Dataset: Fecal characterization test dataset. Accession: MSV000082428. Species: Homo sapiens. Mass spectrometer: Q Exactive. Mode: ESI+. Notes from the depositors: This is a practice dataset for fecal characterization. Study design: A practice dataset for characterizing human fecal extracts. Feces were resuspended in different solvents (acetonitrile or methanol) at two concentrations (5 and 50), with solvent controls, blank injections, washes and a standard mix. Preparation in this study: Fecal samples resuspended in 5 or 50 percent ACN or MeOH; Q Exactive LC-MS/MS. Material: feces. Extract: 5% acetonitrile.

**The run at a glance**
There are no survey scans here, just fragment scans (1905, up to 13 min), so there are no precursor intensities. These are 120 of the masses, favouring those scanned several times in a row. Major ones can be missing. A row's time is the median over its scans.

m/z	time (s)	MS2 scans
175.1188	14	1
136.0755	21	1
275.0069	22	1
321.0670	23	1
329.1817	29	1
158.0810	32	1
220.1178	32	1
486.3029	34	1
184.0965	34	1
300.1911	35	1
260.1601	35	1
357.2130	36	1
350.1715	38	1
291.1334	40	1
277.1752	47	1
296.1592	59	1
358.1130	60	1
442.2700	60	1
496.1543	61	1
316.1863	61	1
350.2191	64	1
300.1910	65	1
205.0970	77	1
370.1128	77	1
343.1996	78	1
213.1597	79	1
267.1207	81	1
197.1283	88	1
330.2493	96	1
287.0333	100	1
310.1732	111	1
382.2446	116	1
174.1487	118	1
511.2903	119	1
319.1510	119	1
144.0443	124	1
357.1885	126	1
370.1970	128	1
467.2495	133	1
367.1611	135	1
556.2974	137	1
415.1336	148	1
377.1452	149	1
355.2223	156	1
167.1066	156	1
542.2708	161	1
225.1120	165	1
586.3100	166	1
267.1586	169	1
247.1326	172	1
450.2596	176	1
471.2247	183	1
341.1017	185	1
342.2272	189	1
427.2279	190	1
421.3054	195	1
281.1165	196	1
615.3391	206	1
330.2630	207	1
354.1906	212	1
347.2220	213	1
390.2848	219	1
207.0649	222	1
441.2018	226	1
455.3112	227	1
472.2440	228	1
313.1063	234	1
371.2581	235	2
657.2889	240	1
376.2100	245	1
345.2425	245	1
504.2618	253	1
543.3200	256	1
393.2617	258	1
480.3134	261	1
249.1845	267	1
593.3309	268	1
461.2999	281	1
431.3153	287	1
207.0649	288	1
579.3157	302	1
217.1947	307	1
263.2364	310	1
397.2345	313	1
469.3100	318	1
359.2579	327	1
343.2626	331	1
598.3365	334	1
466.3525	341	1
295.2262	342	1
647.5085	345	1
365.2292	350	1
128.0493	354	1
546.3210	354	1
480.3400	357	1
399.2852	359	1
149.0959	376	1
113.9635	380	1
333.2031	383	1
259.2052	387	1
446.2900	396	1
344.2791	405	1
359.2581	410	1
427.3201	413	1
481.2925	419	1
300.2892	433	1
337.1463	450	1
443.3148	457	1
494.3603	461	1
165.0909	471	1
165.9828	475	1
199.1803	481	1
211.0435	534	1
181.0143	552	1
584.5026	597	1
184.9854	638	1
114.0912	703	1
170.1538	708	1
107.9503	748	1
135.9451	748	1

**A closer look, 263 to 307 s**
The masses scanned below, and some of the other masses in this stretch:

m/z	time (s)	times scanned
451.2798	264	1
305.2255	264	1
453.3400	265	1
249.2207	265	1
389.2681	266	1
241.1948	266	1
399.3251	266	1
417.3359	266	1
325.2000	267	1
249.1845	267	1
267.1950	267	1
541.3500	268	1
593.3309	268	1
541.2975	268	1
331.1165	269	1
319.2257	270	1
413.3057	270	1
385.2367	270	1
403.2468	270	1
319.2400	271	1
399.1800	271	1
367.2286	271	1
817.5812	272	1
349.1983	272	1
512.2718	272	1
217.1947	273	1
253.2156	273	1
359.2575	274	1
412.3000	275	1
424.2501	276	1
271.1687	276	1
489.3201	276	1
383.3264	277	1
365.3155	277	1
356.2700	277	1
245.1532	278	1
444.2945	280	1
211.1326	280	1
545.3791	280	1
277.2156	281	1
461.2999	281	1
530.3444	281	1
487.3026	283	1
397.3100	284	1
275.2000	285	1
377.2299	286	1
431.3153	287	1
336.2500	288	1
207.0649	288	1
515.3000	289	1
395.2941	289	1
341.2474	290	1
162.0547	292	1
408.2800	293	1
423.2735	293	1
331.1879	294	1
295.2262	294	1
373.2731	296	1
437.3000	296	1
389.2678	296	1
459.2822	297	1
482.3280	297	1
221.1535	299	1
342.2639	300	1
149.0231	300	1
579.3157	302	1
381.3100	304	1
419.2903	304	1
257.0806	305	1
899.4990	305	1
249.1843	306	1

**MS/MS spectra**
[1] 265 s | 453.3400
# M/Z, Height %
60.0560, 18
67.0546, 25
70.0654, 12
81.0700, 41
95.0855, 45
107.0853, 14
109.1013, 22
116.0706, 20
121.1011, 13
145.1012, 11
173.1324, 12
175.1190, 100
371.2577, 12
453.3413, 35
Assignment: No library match. No confident formula. By mass alone: 173.1324 C13H17+, 145.1012 C11H13+, 121.1011 C9H13+, 116.0706 C5H10NO2+, 109.1013 C8H13+, 107.0853 C8H11+, 95.0855 C7H11+, 81.0700 C6H9+, 70.0654 C4H8N+, 67.0546 C5H7+.

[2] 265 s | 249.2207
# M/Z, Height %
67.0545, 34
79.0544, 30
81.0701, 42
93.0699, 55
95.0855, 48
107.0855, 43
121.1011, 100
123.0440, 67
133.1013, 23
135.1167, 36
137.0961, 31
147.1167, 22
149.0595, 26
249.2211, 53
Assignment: Ion formula C17H29O+; adduct and structure open. (p = 1.00).
Peaks: 67.0545 = C5H7+; 79.0544 = C6H7+; 81.0701 = C6H9+; 93.0699 = C7H9+; 95.0855 = C7H11+; 107.0855 = C8H11+; 121.1011 = C9H13+; 133.1013 = C10H13+; 135.1167 = C10H15+; 137.0961 = C9H13O+; 147.1167 = C11H15+; 249.2211 = precursor

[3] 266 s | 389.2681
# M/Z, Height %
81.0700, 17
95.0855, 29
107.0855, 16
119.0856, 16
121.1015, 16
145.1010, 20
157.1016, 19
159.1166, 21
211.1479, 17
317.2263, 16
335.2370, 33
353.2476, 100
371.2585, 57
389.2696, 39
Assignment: [M+H-2H2O]+ of 3alpha,6beta,7beta,12alpha-Tetrahydroxy-5beta-cholan-24-oic Acid (C24H40O6); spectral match. C(=O)(O)CCC(C)C1CCC2C3C(O)C(O)C4CC(O)CCC4(C)C3CC(O)C12C Alternative with the same formula: 2b-Hydroxycholate (CC(CCC(=O)O)C1CCC2C3C(O)CC4CC(O)C(O)CC4(C)C3CC(O)C12C).
Peaks: 95.0855 = C7H11+; 107.0855 = C8H11+; 119.0856 = C9H11+; 121.1015 = C9H13+; 145.1010 = C11H13+; 157.1016 = C12H13+; 159.1166 = C12H15+; 211.1479 = C16H19+; 317.2263 = C24H29+; 335.2370 = C24H31O+ (loss of 3 H2O); 353.2476 = C24H33O2+ (loss of 2 H2O); 371.2585 = C24H35O3+ (loss of H2O); 389.2696 = precursor

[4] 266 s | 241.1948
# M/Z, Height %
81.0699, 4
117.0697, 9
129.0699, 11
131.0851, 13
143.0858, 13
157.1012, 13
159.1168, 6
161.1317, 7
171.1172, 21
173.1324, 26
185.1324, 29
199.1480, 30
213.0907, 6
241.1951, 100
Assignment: Ion formula C18H25+; adduct and structure open. (p = 0.99).
Peaks: 81.0699 = C6H9+; 117.0697 = C9H9+; 129.0699 = C10H9+; 131.0851 = C10H11+; 143.0858 = C11H11+ (loss of C7H14); 157.1012 = C12H13+ (loss of C6H12); 159.1168 = C12H15+ (loss of C6H10); 161.1317 = C12H17+ (loss of C6H8); 171.1172 = C13H15+ (loss of C5H10); 173.1324 = C13H17+ (loss of C5H8); 185.1324 = C14H17+ (loss of C4H8); 199.1480 = C15H19+ (loss of C3H6); 241.1951 = precursor

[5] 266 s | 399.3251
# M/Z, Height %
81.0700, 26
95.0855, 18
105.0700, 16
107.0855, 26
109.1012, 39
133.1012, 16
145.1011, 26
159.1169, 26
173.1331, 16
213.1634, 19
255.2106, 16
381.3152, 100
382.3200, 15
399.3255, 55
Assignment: Ion formula C27H43O2+; adduct and structure open. (p = 1.00). Class: Steroids and steroid derivatives.
Peaks: 81.0700 = C6H9+; 95.0855 = C7H11+; 105.0700 = C8H9+; 107.0855 = C8H11+; 109.1012 = C8H13+; 133.1012 = C10H13+; 145.1011 = C11H13+; 159.1169 = C12H15+; 173.1331 = C13H17+; 213.1634 = C16H21+; 255.2106 = C19H27+; 381.3152 = C27H41O+ (loss of H2O); 399.3255 = precursor

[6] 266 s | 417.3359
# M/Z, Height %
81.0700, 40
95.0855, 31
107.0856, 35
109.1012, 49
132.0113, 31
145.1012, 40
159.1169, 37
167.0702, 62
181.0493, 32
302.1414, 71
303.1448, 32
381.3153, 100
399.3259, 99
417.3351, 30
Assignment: [M+H-2H2O]+ of C27H48O5; a weak lead is 5beta-Bufol, CC(CCCC(C)(O)CO)C1CCC2C3C(O)CC4CC(O)CCC4(C)C3CC(O)C12C or something close to it. (p = 0.68). Class: Steroids and steroid derivatives.
Peaks: 81.0700 = C6H9+; 95.0855 = C7H11+; 107.0856 = C8H11+; 109.1012 = C8H13+; 145.1012 = C11H13+; 159.1169 = C12H15+; 167.0702 = C9H11O3+; 381.3153 = C27H41O+ (loss of 2 H2O); 399.3259 = C27H43O2+ (loss of H2O); 417.3351 = precursor

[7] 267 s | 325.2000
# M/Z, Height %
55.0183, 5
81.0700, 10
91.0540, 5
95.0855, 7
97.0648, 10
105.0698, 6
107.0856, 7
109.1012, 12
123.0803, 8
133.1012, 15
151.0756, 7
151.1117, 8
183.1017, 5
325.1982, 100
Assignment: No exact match. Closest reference: FA 18:2;O3 ([M+H-2H2O]+ 293.2111), shifted by +31.9898 (+O2). 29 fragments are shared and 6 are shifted. That gives C18H29O5+. Treat the relationship as a lead only.
Peaks: 55.0183 = C3H3O+; 81.0700 = C6H9+; 91.0540 = C7H7+; 95.0855 = C7H11+; 97.0648 = C6H9O+; 105.0698 = C8H9+; 107.0856 = C8H11+; 109.1012 = C8H13+; 123.0803 = C8H11O+; 133.1012 = C10H13+; 151.0756 = C9H11O2+; 151.1117 = C10H15O+; 183.1017 = C10H15O3+; 325.1982 = precursor

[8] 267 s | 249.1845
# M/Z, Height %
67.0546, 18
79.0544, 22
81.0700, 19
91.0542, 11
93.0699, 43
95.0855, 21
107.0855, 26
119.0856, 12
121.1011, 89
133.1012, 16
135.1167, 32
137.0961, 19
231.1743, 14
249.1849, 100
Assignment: Ion formula C16H25O2+; adduct and structure open. (p = 1.00).
Peaks: 67.0546 = C5H7+; 79.0544 = C6H7+; 81.0700 = C6H9+; 91.0542 = C7H7+; 93.0699 = C7H9+; 95.0855 = C7H11+; 107.0855 = C8H11+; 119.0856 = C9H11+; 121.1011 = C9H13+; 133.1012 = C10H13+; 135.1167 = C10H15+; 137.0961 = C9H13O+; 231.1743 = C16H23O+ (loss of H2O); 249.1849 = precursor

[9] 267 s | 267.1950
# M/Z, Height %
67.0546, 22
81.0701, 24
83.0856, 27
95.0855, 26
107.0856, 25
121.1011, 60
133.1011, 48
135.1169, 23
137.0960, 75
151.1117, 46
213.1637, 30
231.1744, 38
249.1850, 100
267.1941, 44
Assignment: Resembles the [M+H-2H2O]+ spectrum of FA 18:2;O3 (m/z 293.2111); the precursor differs by -C2H2. (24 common, 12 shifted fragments) Ion formula C16H27O3+. The scaffold is a hypothesis.
Peaks: 67.0546 = C5H7+; 81.0701 = C6H9+; 83.0856 = C6H11+; 95.0855 = C7H11+; 107.0856 = C8H11+; 121.1011 = C9H13+; 133.1011 = C10H13+; 135.1169 = C10H15+; 137.0960 = C9H13O+; 151.1117 = C10H15O+; 213.1637 = C16H21+ (loss of 3 H2O); 231.1744 = C16H23O+ (loss of 2 H2O); 249.1850 = C16H25O2+ (loss of H2O); 267.1941 = precursor

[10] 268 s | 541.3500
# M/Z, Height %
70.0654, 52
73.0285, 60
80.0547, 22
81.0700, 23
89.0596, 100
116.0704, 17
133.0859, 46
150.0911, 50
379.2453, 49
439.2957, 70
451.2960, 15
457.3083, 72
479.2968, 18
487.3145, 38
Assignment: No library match. No confident formula. By mass alone: 150.0911 C9H12NO+, 133.0859 C6H13O3+, 116.0704 C5H10NO2+, 89.0596 C4H9O2+, 81.0700 C6H9+, 73.0285 C3H5O2+, 70.0654 C4H8N+.

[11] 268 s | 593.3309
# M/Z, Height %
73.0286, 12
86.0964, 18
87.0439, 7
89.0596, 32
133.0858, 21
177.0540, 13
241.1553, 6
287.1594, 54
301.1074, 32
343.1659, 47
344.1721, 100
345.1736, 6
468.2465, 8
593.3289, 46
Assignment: Tentative composition C33H45N4O6+. This scan alone may not settle the call. (p = 0.81).
Chance of each structure for C33H44N4O6 [M+H]+: Urobilinogen, CCC1=C(C)C(Cc2[nH]c(Cc3[nH]c(CC4NC(=O)C(C)=C4CC)c(C)c3CCC(=O)O)c(CCC(=O)O)c2C)NC1=O: 37%; CCC=C(C)C(Cc1[nH]c(C=C2N=C(CC3NC(=O)C(C)=C3CC)C(C)=C2CCC(=O)O)c(CCC(=O)O)c1C)NC=O: 6%; something else: 57%
Peaks: 73.0286 = C3H5O2+; 86.0964 = C5H12N+; 87.0439 = C4H7O2+; 177.0540 = C10H9O3+; 241.1553 = C12H21N2O3+; 287.1594 = C13H23N2O5+; 343.1659 = C19H23N2O4+; 344.1721 = C19H24N2O4+•; 593.3289 = precursor

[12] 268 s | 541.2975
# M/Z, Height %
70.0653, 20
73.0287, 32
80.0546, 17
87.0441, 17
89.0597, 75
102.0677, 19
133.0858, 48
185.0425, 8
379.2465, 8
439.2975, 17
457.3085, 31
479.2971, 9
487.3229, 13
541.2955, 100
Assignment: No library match. No confident formula. Precursor loses C6H10O5 to 379.2465. By mass alone: 133.0858 C6H13O3+, 89.0597 C4H9O2+, 87.0441 C4H7O2+, 73.0287 C3H5O2+, 70.0653 C4H8N+.

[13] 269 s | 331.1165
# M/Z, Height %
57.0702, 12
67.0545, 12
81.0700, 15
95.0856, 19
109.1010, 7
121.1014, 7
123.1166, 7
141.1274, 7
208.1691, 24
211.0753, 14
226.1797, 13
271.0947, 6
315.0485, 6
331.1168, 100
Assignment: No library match. No confident formula. Precursor loses C2H4O2 to 271.0947. By mass alone: 141.1274 C9H17O+, 123.1166 C9H15+, 121.1014 C9H13+, 109.1010 C8H13+, 95.0856 C7H11+, 81.0700 C6H9+, 67.0545 C5H7+, 57.0702 C4H9+.

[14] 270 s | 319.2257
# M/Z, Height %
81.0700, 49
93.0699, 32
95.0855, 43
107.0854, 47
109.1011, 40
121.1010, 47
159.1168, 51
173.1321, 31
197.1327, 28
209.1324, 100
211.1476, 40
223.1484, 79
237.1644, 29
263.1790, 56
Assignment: Ion formula C20H31O3+; adduct and structure open. (p = 1.00).
Peaks: 81.0700 = C6H9+; 93.0699 = C7H9+; 95.0855 = C7H11+; 107.0854 = C8H11+; 109.1011 = C8H13+; 121.1010 = C9H13+; 159.1168 = C12H15+; 173.1321 = C13H17+; 223.1484 = C17H19+; 237.1644 = C18H21+

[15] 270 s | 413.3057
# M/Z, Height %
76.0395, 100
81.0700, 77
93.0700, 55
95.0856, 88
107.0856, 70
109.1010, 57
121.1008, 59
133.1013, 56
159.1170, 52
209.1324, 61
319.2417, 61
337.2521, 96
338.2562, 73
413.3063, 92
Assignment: Ion formula C27H41O3+; adduct and structure open. (p = 0.91). Class: Steroids and steroid derivatives. This scan alone may not settle the call.
Peaks: 81.0700 = C6H9+; 93.0700 = C7H9+; 95.0856 = C7H11+; 107.0856 = C8H11+; 109.1010 = C8H13+; 121.1008 = C9H13+; 133.1013 = C10H13+; 159.1170 = C12H15+; 209.1324 = C16H17+; 319.2417 = C24H31+; 337.2521 = C24H33O+ (loss of C3H8O2); 413.3063 = precursor

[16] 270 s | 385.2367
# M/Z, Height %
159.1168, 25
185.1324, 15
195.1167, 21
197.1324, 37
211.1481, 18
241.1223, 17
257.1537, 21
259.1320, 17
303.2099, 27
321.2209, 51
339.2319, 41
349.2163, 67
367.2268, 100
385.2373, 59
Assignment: Ion formula C24H33O4+; adduct and structure open. (p = 1.00).
Peaks: 159.1168 = C12H15+; 185.1324 = C14H17+; 195.1167 = C15H15+; 197.1324 = C15H17+; 211.1481 = C16H19+; 241.1223 = C16H17O2+; 257.1537 = C17H21O2+; 259.1320 = C16H19O3+; 303.2099 = C23H27+; 321.2209 = C23H29O+ (loss of CH2O2 + H2O); 339.2319 = C23H31O2+ (loss of CH2O2); 349.2163 = C24H29O2+ (loss of 2 H2O); 367.2268 = C24H31O3+ (loss of H2O); 385.2373 = precursor

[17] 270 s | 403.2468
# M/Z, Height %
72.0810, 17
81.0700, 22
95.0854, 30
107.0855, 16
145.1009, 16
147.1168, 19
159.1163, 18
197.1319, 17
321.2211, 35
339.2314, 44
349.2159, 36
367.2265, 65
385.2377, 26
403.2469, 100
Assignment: Likely Dehydrocholic acid, CC(CCC(=O)O)C1CCC2C3C(=O)CC4CC(=O)CCC4(C)C3CC(=O)C12C or a close isomer (C24H34O5, [M+H]+). (p = 0.77).
Chance of each structure for C24H34O5 [M+H]+: Dehydrocholic acid, CC(CCC(=O)O)C1CCC2C3C(=O)CC4CC(=O)CCC4(C)C3CC(=O)C12C: 14%; CC(CCC(=O)O)C1CCC2C3CC(=O)C4CC(=O)CCC4(C)C3CC(=O)C12C: 6%; CC12C(=O)CC3C(C(=O)CC4(C)CC(=O)CCC34C)C1CCC2CCCC(=O)O: 5%; 3,12,15-Trioxo-5beta-cholan-24-oic Acid, CC(CCC(=O)O)C1CC(=O)C2C3CCC4CC(=O)CCC4(C)C3CC(=O)C12C: 4%; something else: 71%
Peaks: 81.0700 = C6H9+; 95.0854 = C7H11+; 107.0855 = C8H11+; 145.1009 = C11H13+; 147.1168 = C11H15+; 159.1163 = C12H15+; 197.1319 = C15H17+; 321.2211 = C23H29O+; 339.2314 = C23H31O2+ (loss of CH2O2 + H2O); 349.2159 = C24H29O2+ (loss of 3 H2O); 367.2265 = C24H31O3+ (loss of 2 H2O); 385.2377 = C24H33O4+ (loss of H2O); 403.2469 = precursor

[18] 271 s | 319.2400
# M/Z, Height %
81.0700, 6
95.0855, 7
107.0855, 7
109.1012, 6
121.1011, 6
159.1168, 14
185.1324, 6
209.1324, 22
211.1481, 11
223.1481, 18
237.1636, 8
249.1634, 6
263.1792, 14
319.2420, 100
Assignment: Tentative composition C24H31+. (p = 0.77).
Peaks: 81.0700 = C6H9+; 95.0855 = C7H11+; 107.0855 = C8H11+; 109.1012 = C8H13+; 121.1011 = C9H13+; 159.1168 = C12H15+; 185.1324 = C14H17+; 209.1324 = C16H17+; 211.1481 = C16H19+; 223.1481 = C17H19+ (loss of C7H12); 237.1636 = C18H21+ (loss of C6H10); 249.1634 = C19H21+ (loss of C5H10); 263.1792 = C20H23+ (loss of C4H8); 319.2420 = precursor

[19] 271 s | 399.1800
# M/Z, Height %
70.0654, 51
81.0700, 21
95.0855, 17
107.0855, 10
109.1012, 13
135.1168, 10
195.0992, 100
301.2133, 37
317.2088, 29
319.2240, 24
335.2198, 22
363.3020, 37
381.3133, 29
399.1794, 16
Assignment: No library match. No confident formula. Precursor loses SO3 to 319.2240. By mass alone: 135.1168 C10H15+, 109.1012 C8H13+, 107.0855 C8H11+, 95.0855 C7H11+, 81.0700 C6H9+, 70.0654 C4H8N+.

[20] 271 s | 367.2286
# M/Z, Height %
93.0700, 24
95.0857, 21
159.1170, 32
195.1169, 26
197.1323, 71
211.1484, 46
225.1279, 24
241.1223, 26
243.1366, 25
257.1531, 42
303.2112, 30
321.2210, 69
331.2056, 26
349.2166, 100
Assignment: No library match. No confident formula. By mass alone: 159.1170 C12H15+, 95.0857 C7H11+, 93.0700 C7H9+.

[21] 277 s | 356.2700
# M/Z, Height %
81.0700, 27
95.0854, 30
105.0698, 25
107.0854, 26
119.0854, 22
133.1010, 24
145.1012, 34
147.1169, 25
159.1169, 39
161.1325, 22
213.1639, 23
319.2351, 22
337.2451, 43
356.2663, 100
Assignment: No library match. No confident formula. By mass alone: 161.1325 C12H17+, 159.1169 C12H15+, 147.1169 C11H15+, 145.1012 C11H13+, 133.1010 C10H13+, 119.0854 C9H11+, 107.0854 C8H11+, 105.0698 C8H9+, 95.0854 C7H11+, 81.0700 C6H9+.

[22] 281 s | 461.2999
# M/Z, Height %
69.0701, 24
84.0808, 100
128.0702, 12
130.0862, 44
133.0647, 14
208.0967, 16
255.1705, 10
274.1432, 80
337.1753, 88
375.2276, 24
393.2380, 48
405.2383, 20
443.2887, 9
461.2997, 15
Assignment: Likely formula C26H40N2O5 ([M+H]+, ion C26H41N2O5+). (p = 0.89).
Peaks: 69.0701 = C5H9+; 84.0808 = C5H10N+; 128.0702 = C6H10NO2+; 130.0862 = C6H12NO2+; 133.0647 = C9H9O+; 208.0967 = C11H14NO3+; 255.1705 = C13H23N2O3+; 274.1432 = C16H20NO3+; 337.1753 = C17H25N2O5+; 375.2276 = C21H31N2O4+ (loss of C5H10O); 393.2380 = C21H33N2O5+ (loss of C5H8); 405.2383 = C22H33N2O5+ (loss of C4H8); 443.2887 = C26H39N2O4+ (loss of H2O); 461.2997 = precursor

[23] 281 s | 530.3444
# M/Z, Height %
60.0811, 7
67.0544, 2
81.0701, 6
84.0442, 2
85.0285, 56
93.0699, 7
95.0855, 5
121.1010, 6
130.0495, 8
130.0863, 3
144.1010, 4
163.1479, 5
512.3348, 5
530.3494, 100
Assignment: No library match. Tentative formulas, best first: C29H49NNaO6+ 0.27. By mass alone: 163.1479 C12H19+, 130.0863 C6H12NO2+, 130.0495 C5H8NO3+, 121.1010 C9H13+, 95.0855 C7H11+, 93.0699 C7H9+, 85.0285 C4H5O2+, 81.0701 C6H9+, 60.0811 C3H10N+.

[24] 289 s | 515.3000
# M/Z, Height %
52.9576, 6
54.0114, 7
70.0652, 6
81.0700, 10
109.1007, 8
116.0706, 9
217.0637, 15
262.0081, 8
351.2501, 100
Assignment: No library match. No confident formula. By mass alone: 116.0706 C5H10NO2+, 109.1007 C8H13+, 81.0700 C6H9+, 70.0652 C4H8N+.

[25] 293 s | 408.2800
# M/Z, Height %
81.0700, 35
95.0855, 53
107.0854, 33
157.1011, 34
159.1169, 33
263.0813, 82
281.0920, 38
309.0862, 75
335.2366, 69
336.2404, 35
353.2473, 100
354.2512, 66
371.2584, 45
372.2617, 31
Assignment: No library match. No confident formula. By mass alone: 159.1169 C12H15+, 157.1011 C12H13+, 107.0854 C8H11+, 95.0855 C7H11+, 81.0700 C6H9+.

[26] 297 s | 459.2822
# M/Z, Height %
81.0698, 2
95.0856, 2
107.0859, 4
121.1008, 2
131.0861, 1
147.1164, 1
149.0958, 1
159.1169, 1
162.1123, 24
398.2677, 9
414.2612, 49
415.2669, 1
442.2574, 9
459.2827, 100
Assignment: Likely formula C24H40N2O5 ([M+Na]+, ion C24H40N2NaO5+). (p = 0.77).
Peaks: 95.0856 = C7H11+; 107.0859 = C8H11+; 121.1008 = C9H13+; 162.1123 = C7H16NO3+; 398.2677 = C23H37NNaO3+ (loss of CH3NO2); 414.2612 = C23H37NNaO4+ (loss of CH3NO); 442.2574 = C24H37NNaO5+ (loss of NH3); 459.2827 = precursor

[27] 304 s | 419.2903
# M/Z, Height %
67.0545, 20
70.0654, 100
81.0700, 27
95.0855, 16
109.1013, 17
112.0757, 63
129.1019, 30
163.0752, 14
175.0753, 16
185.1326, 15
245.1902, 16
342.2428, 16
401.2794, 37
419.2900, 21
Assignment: Level 4: C24H39N2O4+.
Peaks: 67.0545 = C5H7+; 70.0654 = C4H8N+; 81.0700 = C6H9+; 95.0855 = C7H11+; 109.1013 = C8H13+; 112.0757 = C6H10NO+; 129.1019 = C6H13N2O+; 163.0752 = C10H11O2+; 175.0753 = C11H11O2+; 185.1326 = C14H17+; 245.1902 = C17H25O+; 342.2428 = C22H32NO2+ (loss of C2H7NO2); 401.2794 = C24H37N2O3+ (loss of H2O); 419.2900 = precursor

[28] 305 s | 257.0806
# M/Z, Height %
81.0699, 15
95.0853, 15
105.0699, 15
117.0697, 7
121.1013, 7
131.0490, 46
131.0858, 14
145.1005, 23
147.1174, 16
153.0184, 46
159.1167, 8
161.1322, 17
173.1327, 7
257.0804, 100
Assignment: Likely formula C15H12O4 ([M+H]+, ion C15H13O4+).

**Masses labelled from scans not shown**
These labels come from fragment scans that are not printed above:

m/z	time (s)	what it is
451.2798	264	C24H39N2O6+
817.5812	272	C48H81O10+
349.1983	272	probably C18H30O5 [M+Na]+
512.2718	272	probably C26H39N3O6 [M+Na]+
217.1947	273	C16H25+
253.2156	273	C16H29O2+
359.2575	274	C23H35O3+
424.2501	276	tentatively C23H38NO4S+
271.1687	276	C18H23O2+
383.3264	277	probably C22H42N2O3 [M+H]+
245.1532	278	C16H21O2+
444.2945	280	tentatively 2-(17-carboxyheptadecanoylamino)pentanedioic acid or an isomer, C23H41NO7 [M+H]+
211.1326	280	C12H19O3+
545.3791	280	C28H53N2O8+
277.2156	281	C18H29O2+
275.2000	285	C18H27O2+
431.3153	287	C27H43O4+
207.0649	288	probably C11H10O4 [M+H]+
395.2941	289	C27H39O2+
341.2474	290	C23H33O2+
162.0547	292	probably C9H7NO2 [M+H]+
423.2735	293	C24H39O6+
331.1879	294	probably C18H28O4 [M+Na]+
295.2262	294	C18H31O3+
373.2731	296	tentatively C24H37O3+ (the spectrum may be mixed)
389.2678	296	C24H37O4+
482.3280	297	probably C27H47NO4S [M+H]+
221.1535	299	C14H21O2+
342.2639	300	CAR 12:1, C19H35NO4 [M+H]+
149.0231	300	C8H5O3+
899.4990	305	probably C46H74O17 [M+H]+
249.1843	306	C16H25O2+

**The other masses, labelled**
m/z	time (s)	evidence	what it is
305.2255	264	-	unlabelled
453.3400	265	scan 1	unlabelled
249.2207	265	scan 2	C17H29O+
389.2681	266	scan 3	putatively 3alpha,6beta,7beta,12alpha-Tetrahydroxy-5beta-cholan-24-oic Acid or an isomer, C24H40O6 [M+H-2H2O]+
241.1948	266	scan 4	C18H25+
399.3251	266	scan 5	C27H43O2+
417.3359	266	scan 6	tentatively 5beta-Bufol or an isomer, C27H48O5 [M+H-2H2O]+
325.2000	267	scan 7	C18H29O5+
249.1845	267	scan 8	C16H25O2+
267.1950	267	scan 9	C16H27O3+
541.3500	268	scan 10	unlabelled
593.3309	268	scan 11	tentatively C33H45N4O6+
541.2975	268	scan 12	unlabelled
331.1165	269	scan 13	unlabelled
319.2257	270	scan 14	C20H31O3+
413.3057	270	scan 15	probably C27H41O3+
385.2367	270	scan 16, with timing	probably [M+H-H2O]+ of the molecule that gives 403.2468 (likely Dehydrocholic acid or an isomer)
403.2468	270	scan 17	likely Dehydrocholic acid or an isomer, C24H34O5 [M+H]+
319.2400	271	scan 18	tentatively C24H31+
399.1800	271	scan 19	unlabelled
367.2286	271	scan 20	unlabelled
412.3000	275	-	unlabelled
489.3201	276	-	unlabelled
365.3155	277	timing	probably [M+H-H2O]+ of the molecule that gives 383.3264 (C22H42N2O3)
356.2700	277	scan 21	unlabelled
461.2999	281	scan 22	probably C26H40N2O5 [M+H]+
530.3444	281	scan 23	unlabelled
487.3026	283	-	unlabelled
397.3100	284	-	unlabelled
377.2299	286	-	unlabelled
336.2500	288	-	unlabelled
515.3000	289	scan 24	unlabelled
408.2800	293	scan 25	unlabelled
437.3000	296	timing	probably [M+H]+ of the molecule that gives 459.2822 (C24H40N2O5)
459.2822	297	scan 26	probably C24H40N2O5 [M+Na]+
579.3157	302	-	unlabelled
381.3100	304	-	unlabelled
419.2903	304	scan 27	C24H39N2O4+
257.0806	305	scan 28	probably C15H12O4 [M+H]+

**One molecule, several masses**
- At 270 s, 2 masses probably come from one molecule, likely Dehydrocholic acid or an isomer (C24H34O5): 403.2468 [M+H]+ and 385.2367 [M+H-H2O]+.
- At 277 s, 2 masses probably come from one molecule, C22H42N2O3: 383.3264 [M+H]+ and 365.3155 [M+H-H2O]+.
- At 297 s, 2 masses probably come from one molecule, C24H40N2O5: 459.2822 [M+Na]+ and 437.3000 [M+H]+.